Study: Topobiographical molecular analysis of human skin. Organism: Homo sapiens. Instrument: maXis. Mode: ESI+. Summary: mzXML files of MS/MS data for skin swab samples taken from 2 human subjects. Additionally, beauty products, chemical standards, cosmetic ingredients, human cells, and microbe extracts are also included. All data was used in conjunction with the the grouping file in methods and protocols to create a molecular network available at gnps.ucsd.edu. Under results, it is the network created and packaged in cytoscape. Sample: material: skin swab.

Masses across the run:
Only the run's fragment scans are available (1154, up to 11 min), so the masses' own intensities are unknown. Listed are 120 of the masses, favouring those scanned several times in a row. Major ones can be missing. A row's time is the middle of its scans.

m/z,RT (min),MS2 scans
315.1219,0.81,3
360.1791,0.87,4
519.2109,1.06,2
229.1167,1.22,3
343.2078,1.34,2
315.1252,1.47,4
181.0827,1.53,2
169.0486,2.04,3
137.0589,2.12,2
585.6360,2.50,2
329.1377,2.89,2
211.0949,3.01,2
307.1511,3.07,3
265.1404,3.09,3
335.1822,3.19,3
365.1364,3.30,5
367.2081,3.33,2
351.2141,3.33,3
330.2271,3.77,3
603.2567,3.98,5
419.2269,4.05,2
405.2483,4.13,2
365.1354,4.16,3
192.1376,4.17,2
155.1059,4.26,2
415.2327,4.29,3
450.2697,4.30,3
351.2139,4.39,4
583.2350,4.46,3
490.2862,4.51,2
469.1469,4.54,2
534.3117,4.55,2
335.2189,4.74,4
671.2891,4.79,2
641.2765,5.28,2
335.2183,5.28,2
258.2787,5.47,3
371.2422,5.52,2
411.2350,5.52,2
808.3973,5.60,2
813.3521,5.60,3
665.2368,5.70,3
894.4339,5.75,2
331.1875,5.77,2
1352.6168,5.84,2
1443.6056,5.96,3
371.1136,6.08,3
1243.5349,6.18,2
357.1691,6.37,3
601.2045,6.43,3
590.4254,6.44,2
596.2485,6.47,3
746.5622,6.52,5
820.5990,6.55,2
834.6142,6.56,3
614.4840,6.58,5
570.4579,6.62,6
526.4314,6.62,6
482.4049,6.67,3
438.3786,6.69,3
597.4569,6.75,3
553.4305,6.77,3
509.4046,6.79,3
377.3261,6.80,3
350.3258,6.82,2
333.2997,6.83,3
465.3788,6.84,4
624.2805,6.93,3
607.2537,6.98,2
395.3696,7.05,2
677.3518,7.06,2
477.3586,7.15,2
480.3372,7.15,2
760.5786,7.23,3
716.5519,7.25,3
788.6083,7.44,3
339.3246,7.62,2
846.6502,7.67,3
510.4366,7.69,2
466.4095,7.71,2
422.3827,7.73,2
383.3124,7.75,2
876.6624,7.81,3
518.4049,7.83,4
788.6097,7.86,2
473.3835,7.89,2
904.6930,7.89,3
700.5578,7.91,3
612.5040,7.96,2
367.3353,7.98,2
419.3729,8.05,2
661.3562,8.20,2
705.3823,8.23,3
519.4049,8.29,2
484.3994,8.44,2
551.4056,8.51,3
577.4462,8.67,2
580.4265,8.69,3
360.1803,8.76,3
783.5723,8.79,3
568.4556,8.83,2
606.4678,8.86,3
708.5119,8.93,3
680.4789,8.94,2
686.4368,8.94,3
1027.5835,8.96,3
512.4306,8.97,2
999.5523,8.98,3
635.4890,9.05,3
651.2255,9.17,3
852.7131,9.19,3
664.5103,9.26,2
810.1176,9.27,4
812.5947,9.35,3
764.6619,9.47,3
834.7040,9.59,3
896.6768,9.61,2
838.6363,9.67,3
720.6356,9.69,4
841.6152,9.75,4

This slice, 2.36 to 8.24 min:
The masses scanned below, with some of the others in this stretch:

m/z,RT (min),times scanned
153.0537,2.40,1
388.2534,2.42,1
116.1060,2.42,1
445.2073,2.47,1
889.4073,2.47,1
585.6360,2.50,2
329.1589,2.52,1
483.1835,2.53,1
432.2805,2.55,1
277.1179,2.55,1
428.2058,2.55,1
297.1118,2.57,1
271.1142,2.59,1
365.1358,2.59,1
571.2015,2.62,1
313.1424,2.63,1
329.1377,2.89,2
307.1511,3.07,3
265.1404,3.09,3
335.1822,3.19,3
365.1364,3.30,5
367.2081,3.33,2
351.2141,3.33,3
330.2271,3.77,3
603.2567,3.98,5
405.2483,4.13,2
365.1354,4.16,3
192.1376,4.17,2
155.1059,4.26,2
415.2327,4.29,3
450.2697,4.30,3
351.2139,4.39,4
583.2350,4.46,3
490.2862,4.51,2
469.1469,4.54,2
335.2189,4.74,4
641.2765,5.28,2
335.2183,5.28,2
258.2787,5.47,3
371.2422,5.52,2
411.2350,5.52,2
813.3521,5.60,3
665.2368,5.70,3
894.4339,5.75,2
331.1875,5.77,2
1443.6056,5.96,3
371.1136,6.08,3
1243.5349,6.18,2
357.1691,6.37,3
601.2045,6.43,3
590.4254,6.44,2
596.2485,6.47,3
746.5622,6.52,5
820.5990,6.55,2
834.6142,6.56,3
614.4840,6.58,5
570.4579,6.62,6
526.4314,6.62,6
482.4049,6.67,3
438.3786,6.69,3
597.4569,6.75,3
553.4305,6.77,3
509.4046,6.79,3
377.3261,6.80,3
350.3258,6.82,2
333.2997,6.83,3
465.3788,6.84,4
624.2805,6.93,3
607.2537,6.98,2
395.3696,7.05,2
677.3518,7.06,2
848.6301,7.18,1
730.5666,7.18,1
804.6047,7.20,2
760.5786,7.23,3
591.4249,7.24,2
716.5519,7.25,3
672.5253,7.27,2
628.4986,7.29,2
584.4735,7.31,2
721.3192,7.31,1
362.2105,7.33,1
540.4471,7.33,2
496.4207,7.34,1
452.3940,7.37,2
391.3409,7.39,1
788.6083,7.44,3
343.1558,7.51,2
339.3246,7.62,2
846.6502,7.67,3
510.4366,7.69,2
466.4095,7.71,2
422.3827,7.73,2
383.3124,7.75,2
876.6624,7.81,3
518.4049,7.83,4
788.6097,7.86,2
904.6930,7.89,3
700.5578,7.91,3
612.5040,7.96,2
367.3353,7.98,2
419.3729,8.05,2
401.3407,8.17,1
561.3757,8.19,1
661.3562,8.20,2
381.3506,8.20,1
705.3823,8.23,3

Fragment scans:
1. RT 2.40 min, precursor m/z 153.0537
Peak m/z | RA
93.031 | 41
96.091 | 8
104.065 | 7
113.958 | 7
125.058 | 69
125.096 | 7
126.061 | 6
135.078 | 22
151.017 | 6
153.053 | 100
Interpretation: Best ion formula, uncertain: C8H9O3+.
Possible structures for C8H8O3 [M+H]+ (probability):
- Vanillin, COc1cc(C=O)ccc1O, p=7%
- 3-(2-methylidene-5-oxofuran-3-yl)propanal, C=C1OC(=O)C=C1CCC=O, p=3%
- 4-Methoxytoluchinon, COC1=CC=C(C)C(=O)C1=O, p=3%
- other, p=87%
Peak formulas, by exact mass:
- 93.031 = C6H5O+ (C2H4O2 lost)
- 125.058 = C7H9O2+ (CO lost)
- 153.053 = C8H9O3+ (precursor)

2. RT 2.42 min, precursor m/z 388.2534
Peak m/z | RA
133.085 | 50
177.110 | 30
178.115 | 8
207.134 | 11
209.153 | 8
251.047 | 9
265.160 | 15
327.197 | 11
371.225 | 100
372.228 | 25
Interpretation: [M+NH4]+ of C16H34O9, probably Octaethylene glycol, OCCOCCOCCOCCOCCOCCOCCOCCO. Likely class: Organooxygen compounds.
Possible structures for C16H34O9 [M+NH4]+ (probability):
- Octaethylene glycol, OCCOCCOCCOCCOCCOCCOCCOCCO, p=82%
- other, p=18%
Peak formulas, by exact mass:
- 133.085 = C6H13O3+ (piece *CCOCCOCCO)
- 177.110 = C8H17O4+ (piece *CCOCCOCCOCCO)
- 207.134 = C13H19O2+
- 209.153 = C13H21O2+
- 327.197 = C14H31O8+ (piece *OCCOCCOCCOCCOCCOCCOCCO)
- 371.225 = C16H35O9+ (NH3 lost)

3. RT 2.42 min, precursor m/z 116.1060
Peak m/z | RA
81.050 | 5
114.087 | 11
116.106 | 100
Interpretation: Best ion formula, uncertain: C6H14NO+. A better scan would help confirm this.

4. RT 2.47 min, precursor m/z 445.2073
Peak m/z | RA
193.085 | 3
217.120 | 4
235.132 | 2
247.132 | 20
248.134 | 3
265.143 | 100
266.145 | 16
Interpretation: [M+H]+ of C21H32O10; probably dihydrophaseic acid 4-O-glucoside, CC(C=CC1(O)C2(C)COC1(C)CC(OC1OC(CO)C(O)C(O)C1O)C2)=CC(=O)O or a near isomer. Likely class: Prenol lipids.
Peak formulas, by exact mass:
- 247.132 = C15H19O3+
- 265.143 = C15H21O4+

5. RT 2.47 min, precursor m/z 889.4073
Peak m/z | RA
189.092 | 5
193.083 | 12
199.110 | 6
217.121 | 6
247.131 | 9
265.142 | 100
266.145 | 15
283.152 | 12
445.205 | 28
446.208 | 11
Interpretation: Comes out with scan 4, and together they fit one molecule, C21H32O10, as [M+H]+ there and [2M+H]+ here. So this ion is probably C42H65O20+.
Peak formulas, by exact mass:
- 189.092 = C12H13O2+
- 193.083 = C11H13O3+
- 199.110 = C14H15O+
- 217.121 = C14H17O2+
- 247.131 = C15H19O3+
- 265.142 = C15H21O4+
- 283.152 = C15H23O5+
- 445.205 = C21H33O10+

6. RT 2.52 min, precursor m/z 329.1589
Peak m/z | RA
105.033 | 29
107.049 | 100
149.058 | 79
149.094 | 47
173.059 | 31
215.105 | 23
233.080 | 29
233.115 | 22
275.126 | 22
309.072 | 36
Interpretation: Likely formula C16H24O7 ([M+H]+, ion C16H25O7+). A better scan would help confirm this.
Possible structures for C16H24O7 [M+H]+ (probability):
- CC(O)CCc1ccc(OC2OC(CO)C(O)C(O)C2O)cc1, p=11%
- other, p=89%
Peak formulas, by exact mass:
- 105.033 = C7H5O+
- 107.049 = C7H7O+
- 149.058 = C9H9O2+
- 149.094 = C10H13O+
- 173.059 = C11H9O2+
- 215.105 = C14H15O2+
- 233.080 = C13H13O4+
- 233.115 = C14H17O3+
- 275.126 = C16H19O4+ (3 H2O lost)

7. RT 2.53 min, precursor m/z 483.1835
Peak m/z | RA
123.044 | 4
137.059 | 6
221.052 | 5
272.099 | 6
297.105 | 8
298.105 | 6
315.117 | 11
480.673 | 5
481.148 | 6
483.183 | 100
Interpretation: [M+Na]+ of C21H32O11; probably CC(CCc1ccc(O)cc1)OC1OC(COC2OCC(O)(CO)C2O)C(O)C(O)C1O or a near isomer. Likely class: Fatty Acyls. This ion alone may not settle the call.
Peak formulas, by exact mass:
- 123.044 = C7H7O2+
- 137.059 = C8H9O2+
- 483.183 = C21H32NaO11+ (precursor)

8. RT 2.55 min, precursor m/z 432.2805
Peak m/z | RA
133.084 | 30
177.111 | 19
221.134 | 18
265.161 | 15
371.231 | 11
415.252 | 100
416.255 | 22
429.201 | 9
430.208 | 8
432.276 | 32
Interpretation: [M+NH4]+ of C18H38O10, probably Nonaethylene glycol, OCCOCCOCCOCCOCCOCCOCCOCCOCCO. Likely class: Organooxygen compounds. A better scan would help confirm this.
Possible structures for C18H38O10 [M+NH4]+ (probability):
- Nonaethylene glycol, OCCOCCOCCOCCOCCOCCOCCOCCOCCO, p=77%
- other, p=23%
Peak formulas, by exact mass:
- 133.084 = C6H13O3+ (piece *CCOCCOCCO)
- 177.111 = C8H17O4+ (piece *CCOCCOCCOCCO)
- 415.252 = C18H39O10+ (NH3 lost)
- 432.276 = C18H42NO10+ (precursor)

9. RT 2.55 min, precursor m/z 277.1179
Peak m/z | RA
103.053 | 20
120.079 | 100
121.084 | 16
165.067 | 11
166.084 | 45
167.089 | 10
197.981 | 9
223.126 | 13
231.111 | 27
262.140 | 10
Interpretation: Best ion formula, uncertain: C14H17N2O4+. Likely class: Carboxylic acids and derivatives.
Possible structures for C14H18N2O5 [M+H-H2O]+ (probability):
- Glutamylphenylalanine, NC(CCC(=O)NC(Cc1ccccc1)C(=O)O)C(=O)O, p=10%
- other, p=90%
Peak formulas, by exact mass:
- 103.053 = C8H7+
- 120.079 = C8H10N+
- 165.067 = C13H9+
- 166.084 = C9H12NO2+
- 231.111 = C13H15N2O2+ (CH2O2 lost)

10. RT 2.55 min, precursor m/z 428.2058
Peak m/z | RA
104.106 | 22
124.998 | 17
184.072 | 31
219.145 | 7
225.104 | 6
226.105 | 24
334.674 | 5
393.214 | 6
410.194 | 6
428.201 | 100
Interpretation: Tentatively the lipid LPC 9:1;O2 (C17H34NO9P, [M+H]+). A better scan would help confirm this.
Peak formulas, by exact mass:
- 104.106 = C5H14NO+
- 124.998 = C2H6O4P+
- 184.072 = C5H15NO4P+
- 226.105 = C11H16NO4+
- 410.194 = C17H33NO8P+ (H2O lost)
- 428.201 = C17H35NO9P+ (precursor)

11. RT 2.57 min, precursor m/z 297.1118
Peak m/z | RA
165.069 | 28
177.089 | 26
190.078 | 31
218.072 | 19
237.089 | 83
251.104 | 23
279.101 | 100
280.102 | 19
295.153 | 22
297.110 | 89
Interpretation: Best ion formula, uncertain: C18H17O4+.
Peak formulas, by exact mass:
- 165.069 = C13H9+
- 177.089 = C11H13O2+
- 237.089 = C16H13O2+ (C2H4O2 lost)
- 251.104 = C17H15O2+ (CH2O2 lost)
- 279.101 = C18H15O3+ (H2O lost)

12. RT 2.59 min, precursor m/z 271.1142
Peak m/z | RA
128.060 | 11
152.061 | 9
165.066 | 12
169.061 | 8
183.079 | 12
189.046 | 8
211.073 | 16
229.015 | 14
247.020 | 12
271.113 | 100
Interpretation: Ion formula C11H20NaO6+; adduct and structure open. This ion alone may not settle the call.

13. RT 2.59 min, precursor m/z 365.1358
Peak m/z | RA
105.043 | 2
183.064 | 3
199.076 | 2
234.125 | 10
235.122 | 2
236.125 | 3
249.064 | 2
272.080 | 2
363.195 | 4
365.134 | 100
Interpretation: Best ion formula, uncertain: C20H22NaO5+. This ion alone may not settle the call.

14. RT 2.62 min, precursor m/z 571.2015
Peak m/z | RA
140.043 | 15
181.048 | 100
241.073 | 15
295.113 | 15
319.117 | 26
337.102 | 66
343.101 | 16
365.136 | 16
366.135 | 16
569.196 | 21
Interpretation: Likely formula C26H34O14 ([M+H]+, ion C26H35O14+). A better scan would help confirm this.
Peak formulas, by exact mass:
- 181.048 = C9H9O4+
- 319.117 = C17H19O6+
- 343.101 = C15H19O9+

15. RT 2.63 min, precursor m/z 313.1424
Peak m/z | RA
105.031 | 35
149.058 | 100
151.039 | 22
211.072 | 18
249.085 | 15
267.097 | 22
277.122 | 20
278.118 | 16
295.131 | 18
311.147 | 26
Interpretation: Best ion formula, uncertain: C19H21O4+. A better scan would help confirm this.
Peak formulas, by exact mass:
- 105.031 = C7H5O+
- 149.058 = C9H9O2+
- 151.039 = C8H7O3+
- 211.072 = C14H11O2+
- 267.097 = C17H15O3+ (C2H6O lost)
- 277.122 = C19H17O2+ (2 H2O lost)
- 295.131 = C19H19O3+ (H2O lost)

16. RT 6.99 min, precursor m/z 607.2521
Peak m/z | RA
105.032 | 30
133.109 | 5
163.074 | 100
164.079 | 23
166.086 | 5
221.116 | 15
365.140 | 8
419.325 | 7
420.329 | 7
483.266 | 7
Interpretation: Best ion formula, uncertain: C34H39O10+. This ion alone may not settle the call.
Peak formulas, by exact mass:
- 105.032 = C7H5O+
- 163.074 = C10H11O2+
- 221.116 = C13H17O3+

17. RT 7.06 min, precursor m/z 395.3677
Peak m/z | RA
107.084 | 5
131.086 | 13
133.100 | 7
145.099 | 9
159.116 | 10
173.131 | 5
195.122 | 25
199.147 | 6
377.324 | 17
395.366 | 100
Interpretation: Best ion formula, uncertain: C29H47+.
Possible structures (probability):
- Ikshusterol, CCC(CCC(C)C1CCC2C3C(O)C=C4CC(O)CCC4(C)C3CCC12C)C(C)C as [M+H-2H2O]+, p=15%
- CCC(CCC(C)C1CCC2C3C=CC4=CC=CCC4(C)C3CCC12C)C(C)C as [M+H]+, p=14%
- CCC(CCC(C)C1CCC2C3CCc4c(C)cccc4C3CCC12C)C(C)C as [M+H]+, p=5%
- other, p=66%
Peak formulas, by exact mass:
- 107.084 = C8H11+
- 131.086 = C10H11+
- 133.100 = C10H13+
- 145.099 = C11H13+
- 159.116 = C12H15+
- 173.131 = C13H17+
- 199.147 = C15H19+
- 395.366 = C29H47+ (precursor)

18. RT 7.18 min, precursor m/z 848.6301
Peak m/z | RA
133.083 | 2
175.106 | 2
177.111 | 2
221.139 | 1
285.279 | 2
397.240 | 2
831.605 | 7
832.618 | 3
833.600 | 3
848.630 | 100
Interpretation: Ion formula C42H90NO15+; adduct and structure open. A better scan would help confirm this.

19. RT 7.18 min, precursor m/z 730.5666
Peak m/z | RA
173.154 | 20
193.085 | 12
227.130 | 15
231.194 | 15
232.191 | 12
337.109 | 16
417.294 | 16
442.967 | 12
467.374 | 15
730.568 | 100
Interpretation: Best ion formula, uncertain: C37H80NO12+. This ion alone may not settle the call.

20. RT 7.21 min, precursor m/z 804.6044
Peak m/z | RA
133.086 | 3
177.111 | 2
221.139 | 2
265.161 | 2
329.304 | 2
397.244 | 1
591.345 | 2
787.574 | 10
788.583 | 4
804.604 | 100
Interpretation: Likely formula C40H82O14 ([M+NH4]+, ion C40H86NO14+). Likely class: Organooxygen compounds.
Possible structures for C40H82O14 [M+NH4]+ (probability):
- CCCCCCCCCCCCCCOCCOCCOCCOCCOCCOCCOCCOCCOCCOCCOCCOCCOCCO, p=41%
- other, p=59%
Peak formulas, by exact mass:
- 133.086 = C6H13O3+
- 177.111 = C8H17O4+
- 221.139 = C10H21O5+
- 265.161 = C12H25O6+
- 329.304 = C20H41O3+
- 787.574 = C40H83O14+ (NH3 lost)
- 804.604 = C40H86NO14+ (precursor)

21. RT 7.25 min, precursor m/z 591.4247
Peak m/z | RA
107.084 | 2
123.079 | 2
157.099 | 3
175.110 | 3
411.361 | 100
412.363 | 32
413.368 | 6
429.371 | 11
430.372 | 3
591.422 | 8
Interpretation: [M+H]+ of C35H58O7; a weak lead is CCC(CCC(C)C1CCC2C3C(=O)C=C4CC(OC5OC(CO)C(O)C(O)C5O)CCC4(C)C3CCC12C)C(C)C or something close to it. Likely class: Steroids and steroid derivatives.
Peak formulas, by exact mass:
- 411.361 = C29H47O+
- 429.371 = C29H49O2+
- 591.422 = C35H59O7+ (precursor)

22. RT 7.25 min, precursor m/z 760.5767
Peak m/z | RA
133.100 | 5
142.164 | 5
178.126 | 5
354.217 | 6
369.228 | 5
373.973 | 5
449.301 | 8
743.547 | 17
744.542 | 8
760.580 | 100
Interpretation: Ion formula C38H82NO13+; adduct and structure open. A better scan would help confirm this.
Peak formulas, by exact mass:
- 133.100 = C10H13+
- 743.547 = C38H79O13+ (NH3 lost)
- 744.542 = C37H78NO13+ (CH4 lost)
- 760.580 = C38H82NO13+ (precursor)

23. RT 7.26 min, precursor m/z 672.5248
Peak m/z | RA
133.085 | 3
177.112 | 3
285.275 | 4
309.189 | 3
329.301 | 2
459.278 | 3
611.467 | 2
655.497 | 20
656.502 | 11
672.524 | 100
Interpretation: [M+NH4]+ of C34H70O11; a weak lead is CCCCCCCCCCCCCCOCCOCCOCCOCCOCCOCCOCCOCCOCCOCCO or something close to it.
Peak formulas, by exact mass:
- 133.085 = C6H13O3+
- 177.112 = C8H17O4+
- 285.275 = C18H37O2+
- 309.189 = C14H29O7+
- 329.301 = C20H41O3+
- 459.278 = C20H43O11+
- 611.467 = C32H67O10+ (C2H7NO lost)
- 655.497 = C34H71O11+ (NH3 lost)
- 672.524 = C34H74NO11+ (precursor)

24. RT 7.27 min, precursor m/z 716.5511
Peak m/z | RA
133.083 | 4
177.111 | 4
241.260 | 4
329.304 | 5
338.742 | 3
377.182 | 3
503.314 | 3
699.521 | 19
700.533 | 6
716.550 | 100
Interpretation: Best ion formula, uncertain: C36H78NO12+. A better scan would help confirm this.

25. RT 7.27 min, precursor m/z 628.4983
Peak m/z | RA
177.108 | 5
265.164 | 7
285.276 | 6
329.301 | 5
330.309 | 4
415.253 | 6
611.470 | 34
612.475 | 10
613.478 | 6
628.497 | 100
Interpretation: [M+NH4]+ of C32H66O10; a weak lead is CCCCCCCCCCCCCCOCCOCCOCCOCCOCCOCCOCCOCCOCCO or something close to it. A better scan would help confirm this.
Peak formulas, by exact mass:
- 265.164 = C12H25O6+
- 285.276 = C18H37O2+
- 329.301 = C20H41O3+
- 415.253 = C18H39O10+
- 611.470 = C32H67O10+ (NH3 lost)
- 628.497 = C32H70NO10+ (precursor)

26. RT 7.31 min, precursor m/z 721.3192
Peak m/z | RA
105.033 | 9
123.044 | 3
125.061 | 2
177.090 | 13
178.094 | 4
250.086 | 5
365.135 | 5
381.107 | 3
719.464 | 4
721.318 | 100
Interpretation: Likely formula C38H50O12 ([M+Na]+, ion C38H50NaO12+). A better scan would help confirm this.
Peak formulas, by exact mass:
- 105.033 = C7H5O+
- 123.044 = C7H7O2+
- 721.318 = C38H50NaO12+ (precursor)

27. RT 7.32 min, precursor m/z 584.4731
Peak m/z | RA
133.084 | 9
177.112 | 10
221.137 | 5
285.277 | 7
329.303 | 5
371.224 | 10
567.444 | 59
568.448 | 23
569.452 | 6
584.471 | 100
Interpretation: [M+NH4]+ of C30H62O9; a weak lead is CCCCCCCCCCCCCCOCCOCCOCCOCCOCCOCCOCCOCCO or something close to it. Likely class: Organooxygen compounds.
Peak formulas, by exact mass:
- 133.084 = C6H13O3+
- 177.112 = C8H17O4+
- 221.137 = C10H21O5+
- 285.277 = C18H37O2+
- 371.224 = C16H35O9+
- 567.444 = C30H63O9+ (NH3 lost)
- 584.471 = C30H66NO9+ (precursor)

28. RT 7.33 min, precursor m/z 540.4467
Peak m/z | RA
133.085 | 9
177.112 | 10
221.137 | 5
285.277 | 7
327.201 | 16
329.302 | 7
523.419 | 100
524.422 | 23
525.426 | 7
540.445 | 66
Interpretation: [M+NH4]+ of C28H58O8; a weak lead is CCCCCCCCCCCCCCOCCOCCOCCOCCOCCOCCOCCO or something close to it.
Peak formulas, by exact mass:
- 285.277 = C18H37O2+
- 327.201 = C14H31O8+
- 523.419 = C28H59O8+ (NH3 lost)
- 540.445 = C28H62NO8+ (precursor)

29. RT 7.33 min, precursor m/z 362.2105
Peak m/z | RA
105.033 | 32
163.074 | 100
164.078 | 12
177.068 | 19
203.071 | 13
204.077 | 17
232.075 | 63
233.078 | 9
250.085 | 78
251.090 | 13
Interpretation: [M+H]+ of C24H27NO2, probably Octocrylene, CCCCC(CC)COC(=O)C(C#N)=C(c1ccccc1)c1ccccc1. Likely class: Benzene and substituted derivatives. A better scan would help confirm this.
Possible structures for C24H27NO2 [M+H]+ (probability):
- Octocrylene, CCCCC(CC)COC(=O)C(C#N)=C(c1ccccc1)c1ccccc1, p=72%
- octan-2-yl 2-cyano-3,3-diphenylprop-2-enoate, CCCCCCC(C)OC(=O)C(C#N)=C(c1ccccc1)c1ccccc1, p=6%
- octyl 2-cyano-3,3-diphenylprop-2-enoate, CCCCCCCCOC(=O)C(C#N)=C(c1ccccc1)c1ccccc1, p=4%
- other, p=18%
Peak formulas, by exact mass:
- 105.033 = C7H5O+
- 163.074 = C10H11O2+
- 177.068 = C14H9+
- 204.077 = C15H10N+ (piece *C(C#N)=C(c1ccccc1)c1ccccc1)
- 232.075 = C16H10NO+ (piece *C(=O)C(C#N)=C(c1ccccc1)c1ccccc1)
- 250.085 = C16H12NO2+ (piece *OC(=O)C(C#N)=C(c1ccccc1)c1ccccc1)

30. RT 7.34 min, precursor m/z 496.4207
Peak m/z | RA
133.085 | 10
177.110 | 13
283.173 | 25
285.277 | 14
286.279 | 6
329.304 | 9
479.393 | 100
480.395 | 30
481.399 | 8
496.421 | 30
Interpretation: [M+NH4]+ of C26H54O7; a weak lead is 3,6,9,12,15,18-Hexaoxadotriacontan-1-ol, CCCCCCCCCCCCCCOCCOCCOCCOCCOCCOCCO or something close to it. Likely class: Organooxygen compounds.
Peak formulas, by exact mass:
- 283.173 = C12H27O7+
- 479.393 = C26H55O7+ (NH3 lost)
- 496.421 = C26H58NO7+ (precursor)

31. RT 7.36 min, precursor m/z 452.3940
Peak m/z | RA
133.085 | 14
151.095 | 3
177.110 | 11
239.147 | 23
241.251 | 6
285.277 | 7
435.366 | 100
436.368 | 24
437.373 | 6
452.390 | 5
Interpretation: [M+NH4]+ of C24H50O6; a weak lead is CCCCCCCCCCCCCCOCCOCCOCCOCCOCCO or something close to it. Likely class: Organooxygen compounds.
Peak formulas, by exact mass:
- 239.147 = C10H23O6+
- 241.251 = C16H33O+
- 435.366 = C24H51O6+ (NH3 lost)
- 452.390 = C24H54NO6+ (precursor)

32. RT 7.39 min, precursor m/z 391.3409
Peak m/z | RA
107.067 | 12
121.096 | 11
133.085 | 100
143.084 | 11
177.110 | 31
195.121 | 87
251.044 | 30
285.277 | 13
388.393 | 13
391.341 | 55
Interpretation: Likely formula C22H46O5 ([M+H]+, ion C22H47O5+).
Possible structures for C22H46O5 [M+H]+ (probability):
- 2-[2-[2-(2-tetradecoxyethoxy)ethoxy]ethoxy]ethanol, CCCCCCCCCCCCCCOCCOCCOCCOCCO, p=38%
- 2-[2-[2-(2-tetradecan-6-yloxyethoxy)ethoxy]ethoxy]ethanol, CCCCCCCCC(CCCCC)OCCOCCOCCOCCO, p=8%
- 2-[2-[2-(2-tetradecan-7-yloxyethoxy)ethoxy]ethoxy]ethanol, CCCCCCCC(CCCCCC)OCCOCCOCCOCCO, p=6%
- 2-[2-[2-(2-tetradecan-4-yloxyethoxy)ethoxy]ethoxy]ethanol, CCCCCCCCCCC(CCC)OCCOCCOCCOCCO, p=4%
- 1-[2-[2-(2-hydroxyethoxy)ethoxy]ethoxy]hexadecan-2-ol, CCCCCCCCCCCCCCC(O)COCCOCCOCCO, p=4%
- other, p=40%
Peak formulas, by exact mass:
- 195.121 = C8H19O5+
- 285.277 = C18H37O2+
- 391.341 = C22H47O5+ (precursor)

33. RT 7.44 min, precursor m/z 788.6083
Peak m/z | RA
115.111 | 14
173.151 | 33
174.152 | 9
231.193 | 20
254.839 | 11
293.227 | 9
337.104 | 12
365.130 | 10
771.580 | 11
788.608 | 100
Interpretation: Best ion formula, uncertain: C40H86NO13+. This ion alone may not settle the call.

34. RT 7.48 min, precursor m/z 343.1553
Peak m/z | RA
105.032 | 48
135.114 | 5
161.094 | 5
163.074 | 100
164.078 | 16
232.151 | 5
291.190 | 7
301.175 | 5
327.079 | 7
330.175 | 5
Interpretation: [M+H]+ of C20H22O5; best candidate, uncertain: Di(propylene glycol) dibenzoate, CC(COCC(C)OC(=O)c1ccccc1)OC(=O)c1ccccc1. A better scan would help confirm this.
Possible structures for C20H22O5 [M+H]+ (probability):
- Di(propylene glycol) dibenzoate, CC(COCC(C)OC(=O)c1ccccc1)OC(=O)c1ccccc1, p=56%
- 2-(2-benzoyloxypropoxy)propyl benzoate, CC(COC(=O)c1ccccc1)OCC(C)OC(=O)c1ccccc1, p=7%
- 3-(3-benzoyloxypropoxy)propyl benzoate, O=C(OCCCOCCCOC(=O)c1ccccc1)c1ccccc1, p=6%
- 2-(1-benzoyloxypropan-2-yloxy)propyl benzoate, CC(COC(=O)c1ccccc1)OC(C)COC(=O)c1ccccc1, p=6%
- other, p=25%
Peak formulas, by exact mass:
- 105.032 = C7H5O+
- 161.094 = C11H13O+
- 163.074 = C10H11O2+

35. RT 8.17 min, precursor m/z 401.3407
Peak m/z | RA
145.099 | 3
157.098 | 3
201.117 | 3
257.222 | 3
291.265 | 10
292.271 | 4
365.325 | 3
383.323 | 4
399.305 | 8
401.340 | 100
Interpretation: Best ion formula, uncertain: C27H45O2+.

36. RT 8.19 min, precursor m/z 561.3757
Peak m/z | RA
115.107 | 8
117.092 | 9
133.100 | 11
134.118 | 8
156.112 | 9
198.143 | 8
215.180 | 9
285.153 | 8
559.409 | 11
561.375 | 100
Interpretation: Best ion formula, uncertain: C31H54NaO7+. This ion alone may not settle the call.

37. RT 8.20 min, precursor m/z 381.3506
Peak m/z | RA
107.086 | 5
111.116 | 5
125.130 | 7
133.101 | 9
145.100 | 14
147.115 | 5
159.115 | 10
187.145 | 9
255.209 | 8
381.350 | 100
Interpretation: Best ion formula, uncertain: C28H45+.
Possible structures for C28H44 [M+H]+ (probability):
- C=C(CCC(C)C1CCC2C3CC=C4C=CCCC4(C)C3CCC12C)C(C)C, p=14%
- CC(C)CC=CC(C)C1CCC2C3=CC=C4CC(C)CCC4(C)C3CCC21C, p=5%
- CC1CCC2C(=CC=C3C2CCC2(C)C3CCC2C(C)C=CC(C)C(C)C)C1, p=5%
- other, p=76%
Peak formulas, by exact mass:
- 107.086 = C8H11+
- 111.116 = C8H15+
- 125.130 = C9H17+
- 133.101 = C10H13+
- 145.100 = C11H13+
- 147.115 = C11H15+
- 159.115 = C12H15+
- 187.145 = C14H19+
- 255.209 = C19H27+
- 381.350 = C28H45+ (precursor)

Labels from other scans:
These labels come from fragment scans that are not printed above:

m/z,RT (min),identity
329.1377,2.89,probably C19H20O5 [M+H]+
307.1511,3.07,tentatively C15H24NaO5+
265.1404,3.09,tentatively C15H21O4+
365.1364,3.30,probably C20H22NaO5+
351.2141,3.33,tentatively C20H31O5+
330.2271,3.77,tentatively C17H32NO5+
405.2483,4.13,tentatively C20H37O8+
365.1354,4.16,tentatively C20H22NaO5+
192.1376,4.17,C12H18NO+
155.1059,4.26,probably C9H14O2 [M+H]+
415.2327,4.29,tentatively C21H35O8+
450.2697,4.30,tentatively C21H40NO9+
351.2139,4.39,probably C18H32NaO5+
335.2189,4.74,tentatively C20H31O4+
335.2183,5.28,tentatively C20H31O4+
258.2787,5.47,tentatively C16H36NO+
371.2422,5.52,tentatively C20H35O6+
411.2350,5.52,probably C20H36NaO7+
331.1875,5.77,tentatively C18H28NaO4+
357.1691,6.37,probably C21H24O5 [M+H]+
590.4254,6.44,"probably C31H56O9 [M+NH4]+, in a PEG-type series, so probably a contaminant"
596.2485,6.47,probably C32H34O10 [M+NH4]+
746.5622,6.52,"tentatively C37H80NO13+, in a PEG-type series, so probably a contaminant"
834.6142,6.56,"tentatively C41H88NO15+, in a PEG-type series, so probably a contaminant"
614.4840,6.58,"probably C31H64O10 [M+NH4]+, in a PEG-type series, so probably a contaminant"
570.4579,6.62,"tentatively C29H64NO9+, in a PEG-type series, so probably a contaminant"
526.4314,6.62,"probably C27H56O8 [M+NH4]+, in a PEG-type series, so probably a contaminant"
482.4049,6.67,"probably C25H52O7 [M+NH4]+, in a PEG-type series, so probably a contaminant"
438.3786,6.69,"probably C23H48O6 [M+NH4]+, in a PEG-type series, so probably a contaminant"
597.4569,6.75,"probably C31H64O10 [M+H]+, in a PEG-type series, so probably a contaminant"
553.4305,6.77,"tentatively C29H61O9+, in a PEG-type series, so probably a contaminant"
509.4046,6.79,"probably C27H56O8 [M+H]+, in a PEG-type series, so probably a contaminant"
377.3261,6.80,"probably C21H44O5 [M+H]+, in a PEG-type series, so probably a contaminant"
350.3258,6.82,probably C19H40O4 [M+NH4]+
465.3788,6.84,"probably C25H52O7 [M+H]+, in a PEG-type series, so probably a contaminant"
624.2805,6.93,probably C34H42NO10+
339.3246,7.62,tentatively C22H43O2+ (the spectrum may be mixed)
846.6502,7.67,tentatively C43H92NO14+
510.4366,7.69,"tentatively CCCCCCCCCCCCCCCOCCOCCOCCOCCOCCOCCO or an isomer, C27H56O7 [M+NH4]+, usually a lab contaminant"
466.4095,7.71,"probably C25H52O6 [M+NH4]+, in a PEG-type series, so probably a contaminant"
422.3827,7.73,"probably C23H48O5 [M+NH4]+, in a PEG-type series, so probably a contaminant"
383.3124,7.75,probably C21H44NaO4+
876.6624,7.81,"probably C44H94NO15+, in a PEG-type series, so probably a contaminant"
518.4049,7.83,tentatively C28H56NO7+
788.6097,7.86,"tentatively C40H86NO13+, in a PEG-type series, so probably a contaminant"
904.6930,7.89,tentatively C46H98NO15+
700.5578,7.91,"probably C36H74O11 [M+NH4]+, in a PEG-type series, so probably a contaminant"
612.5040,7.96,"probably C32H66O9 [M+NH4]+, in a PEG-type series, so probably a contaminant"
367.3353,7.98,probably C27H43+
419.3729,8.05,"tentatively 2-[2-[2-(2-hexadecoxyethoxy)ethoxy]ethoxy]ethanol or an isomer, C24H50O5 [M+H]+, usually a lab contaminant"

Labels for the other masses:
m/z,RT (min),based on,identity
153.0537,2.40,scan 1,tentatively C8H9O3+
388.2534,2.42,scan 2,"likely Octaethylene glycol, C16H34O9 [M+NH4]+, usually a lab contaminant"
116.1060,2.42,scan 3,tentatively C6H14NO+
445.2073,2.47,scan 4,"likely dihydrophaseic acid 4-O-glucoside or an isomer, C21H32O10 [M+H]+"
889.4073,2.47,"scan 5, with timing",probably [2M+H]+ of the molecule that gives 445.2073 (likely dihydrophaseic acid 4-O-glucoside or an isomer)
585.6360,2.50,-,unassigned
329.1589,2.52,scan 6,probably C16H24O7 [M+H]+
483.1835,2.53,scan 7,"likely CC(CCc1ccc(O)cc1)OC1OC(COC2OCC(O)(CO)C2O)C(O)C(O)C1O or an isomer, C21H32O11 [M+Na]+"
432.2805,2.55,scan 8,"likely Nonaethylene glycol, C18H38O10 [M+NH4]+, usually a lab contaminant"
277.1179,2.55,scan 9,tentatively C14H17N2O4+
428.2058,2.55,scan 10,"tentatively LPC 9:1;O2, C17H34NO9P [M+H]+"
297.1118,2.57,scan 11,tentatively C18H17O4+
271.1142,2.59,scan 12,probably C11H20NaO6+
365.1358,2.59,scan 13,tentatively C20H22NaO5+
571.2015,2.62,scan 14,probably C26H34O14 [M+H]+
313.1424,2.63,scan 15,tentatively C19H21O4+
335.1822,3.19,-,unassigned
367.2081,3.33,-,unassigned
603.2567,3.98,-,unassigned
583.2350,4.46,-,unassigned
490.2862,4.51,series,"probably an ethoxylated polymer, in a series 44.026 Da apart in neutral mass"
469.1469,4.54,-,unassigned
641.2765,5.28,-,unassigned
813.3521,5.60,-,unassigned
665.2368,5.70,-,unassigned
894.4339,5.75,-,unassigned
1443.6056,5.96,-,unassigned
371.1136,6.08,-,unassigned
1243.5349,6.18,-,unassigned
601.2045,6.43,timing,probably [M+Na]+ of the molecule that gives 596.2485 (C32H34O10)
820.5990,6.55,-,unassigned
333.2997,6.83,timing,probably [M+H]+ of the molecule that gives 350.3258 (C19H40O4)
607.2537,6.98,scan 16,tentatively C34H39O10+
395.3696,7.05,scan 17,tentatively C29H47+
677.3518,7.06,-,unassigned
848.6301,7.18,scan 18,"probably C42H90NO15+, in a PEG-type series, so probably a contaminant"
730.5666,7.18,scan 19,tentatively C37H80NO12+
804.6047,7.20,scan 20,"probably C40H82O14 [M+NH4]+, in a PEG-type series, so probably a contaminant"
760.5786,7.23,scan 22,"probably C38H82NO13+, in a PEG-type series, so probably a contaminant"
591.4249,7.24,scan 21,"tentatively CCC(CCC(C)C1CCC2C3C(=O)C=C4CC(OC5OC(CO)C(O)C(O)C5O)CCC4(C)C3CCC12C)C(C)C or an isomer, C35H58O7 [M+H]+"
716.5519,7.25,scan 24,"tentatively C36H78NO12+, in a PEG-type series, so probably a contaminant"
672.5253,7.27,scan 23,"tentatively CCCCCCCCCCCCCCOCCOCCOCCOCCOCCOCCOCCOCCOCCOCCO or an isomer, C34H70O11 [M+NH4]+, usually a lab contaminant"
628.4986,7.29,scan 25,"tentatively CCCCCCCCCCCCCCOCCOCCOCCOCCOCCOCCOCCOCCOCCO or an isomer, C32H66O10 [M+NH4]+, usually a lab contaminant"
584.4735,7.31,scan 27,"tentatively CCCCCCCCCCCCCCOCCOCCOCCOCCOCCOCCOCCOCCO or an isomer, C30H62O9 [M+NH4]+, usually a lab contaminant"
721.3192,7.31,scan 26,probably C38H50O12 [M+Na]+
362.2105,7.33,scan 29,"likely Octocrylene, C24H27NO2 [M+H]+, usually a lab contaminant"
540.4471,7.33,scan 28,"tentatively CCCCCCCCCCCCCCOCCOCCOCCOCCOCCOCCOCCO or an isomer, C28H58O8 [M+NH4]+, usually a lab contaminant"
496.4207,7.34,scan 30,"tentatively 3,6,9,12,15,18-Hexaoxadotriacontan-1-ol or an isomer, C26H54O7 [M+NH4]+, usually a lab contaminant"
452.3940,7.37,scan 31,"tentatively CCCCCCCCCCCCCCOCCOCCOCCOCCOCCO or an isomer, C24H50O6 [M+NH4]+, usually a lab contaminant"
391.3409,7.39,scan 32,probably C22H46O5 [M+H]+
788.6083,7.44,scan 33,tentatively C40H86NO13+
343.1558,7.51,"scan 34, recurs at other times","tentatively Di(propylene glycol) dibenzoate, C20H22O5 [M+H]+, usually a lab contaminant (perhaps background, or a peak's tail)"
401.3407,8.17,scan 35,tentatively C27H45O2+
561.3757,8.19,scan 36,tentatively C31H54NaO7+
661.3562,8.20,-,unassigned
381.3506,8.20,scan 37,tentatively C28H45+
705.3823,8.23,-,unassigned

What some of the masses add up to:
- At 2.47 min, 2 masses probably come from one molecule, likely dihydrophaseic acid 4-O-glucoside or an isomer (C21H32O10): 445.2073 [M+H]+ and 889.4073 [2M+H]+.
- At 6.47 min, 2 masses probably come from one molecule, C32H34O10: 596.2485 [M+NH4]+ and 601.2045 [M+Na]+.
- At 6.82 min, 2 masses probably come from one molecule, C19H40O4: 350.3258 [M+NH4]+ and 333.2997 [M+H]+.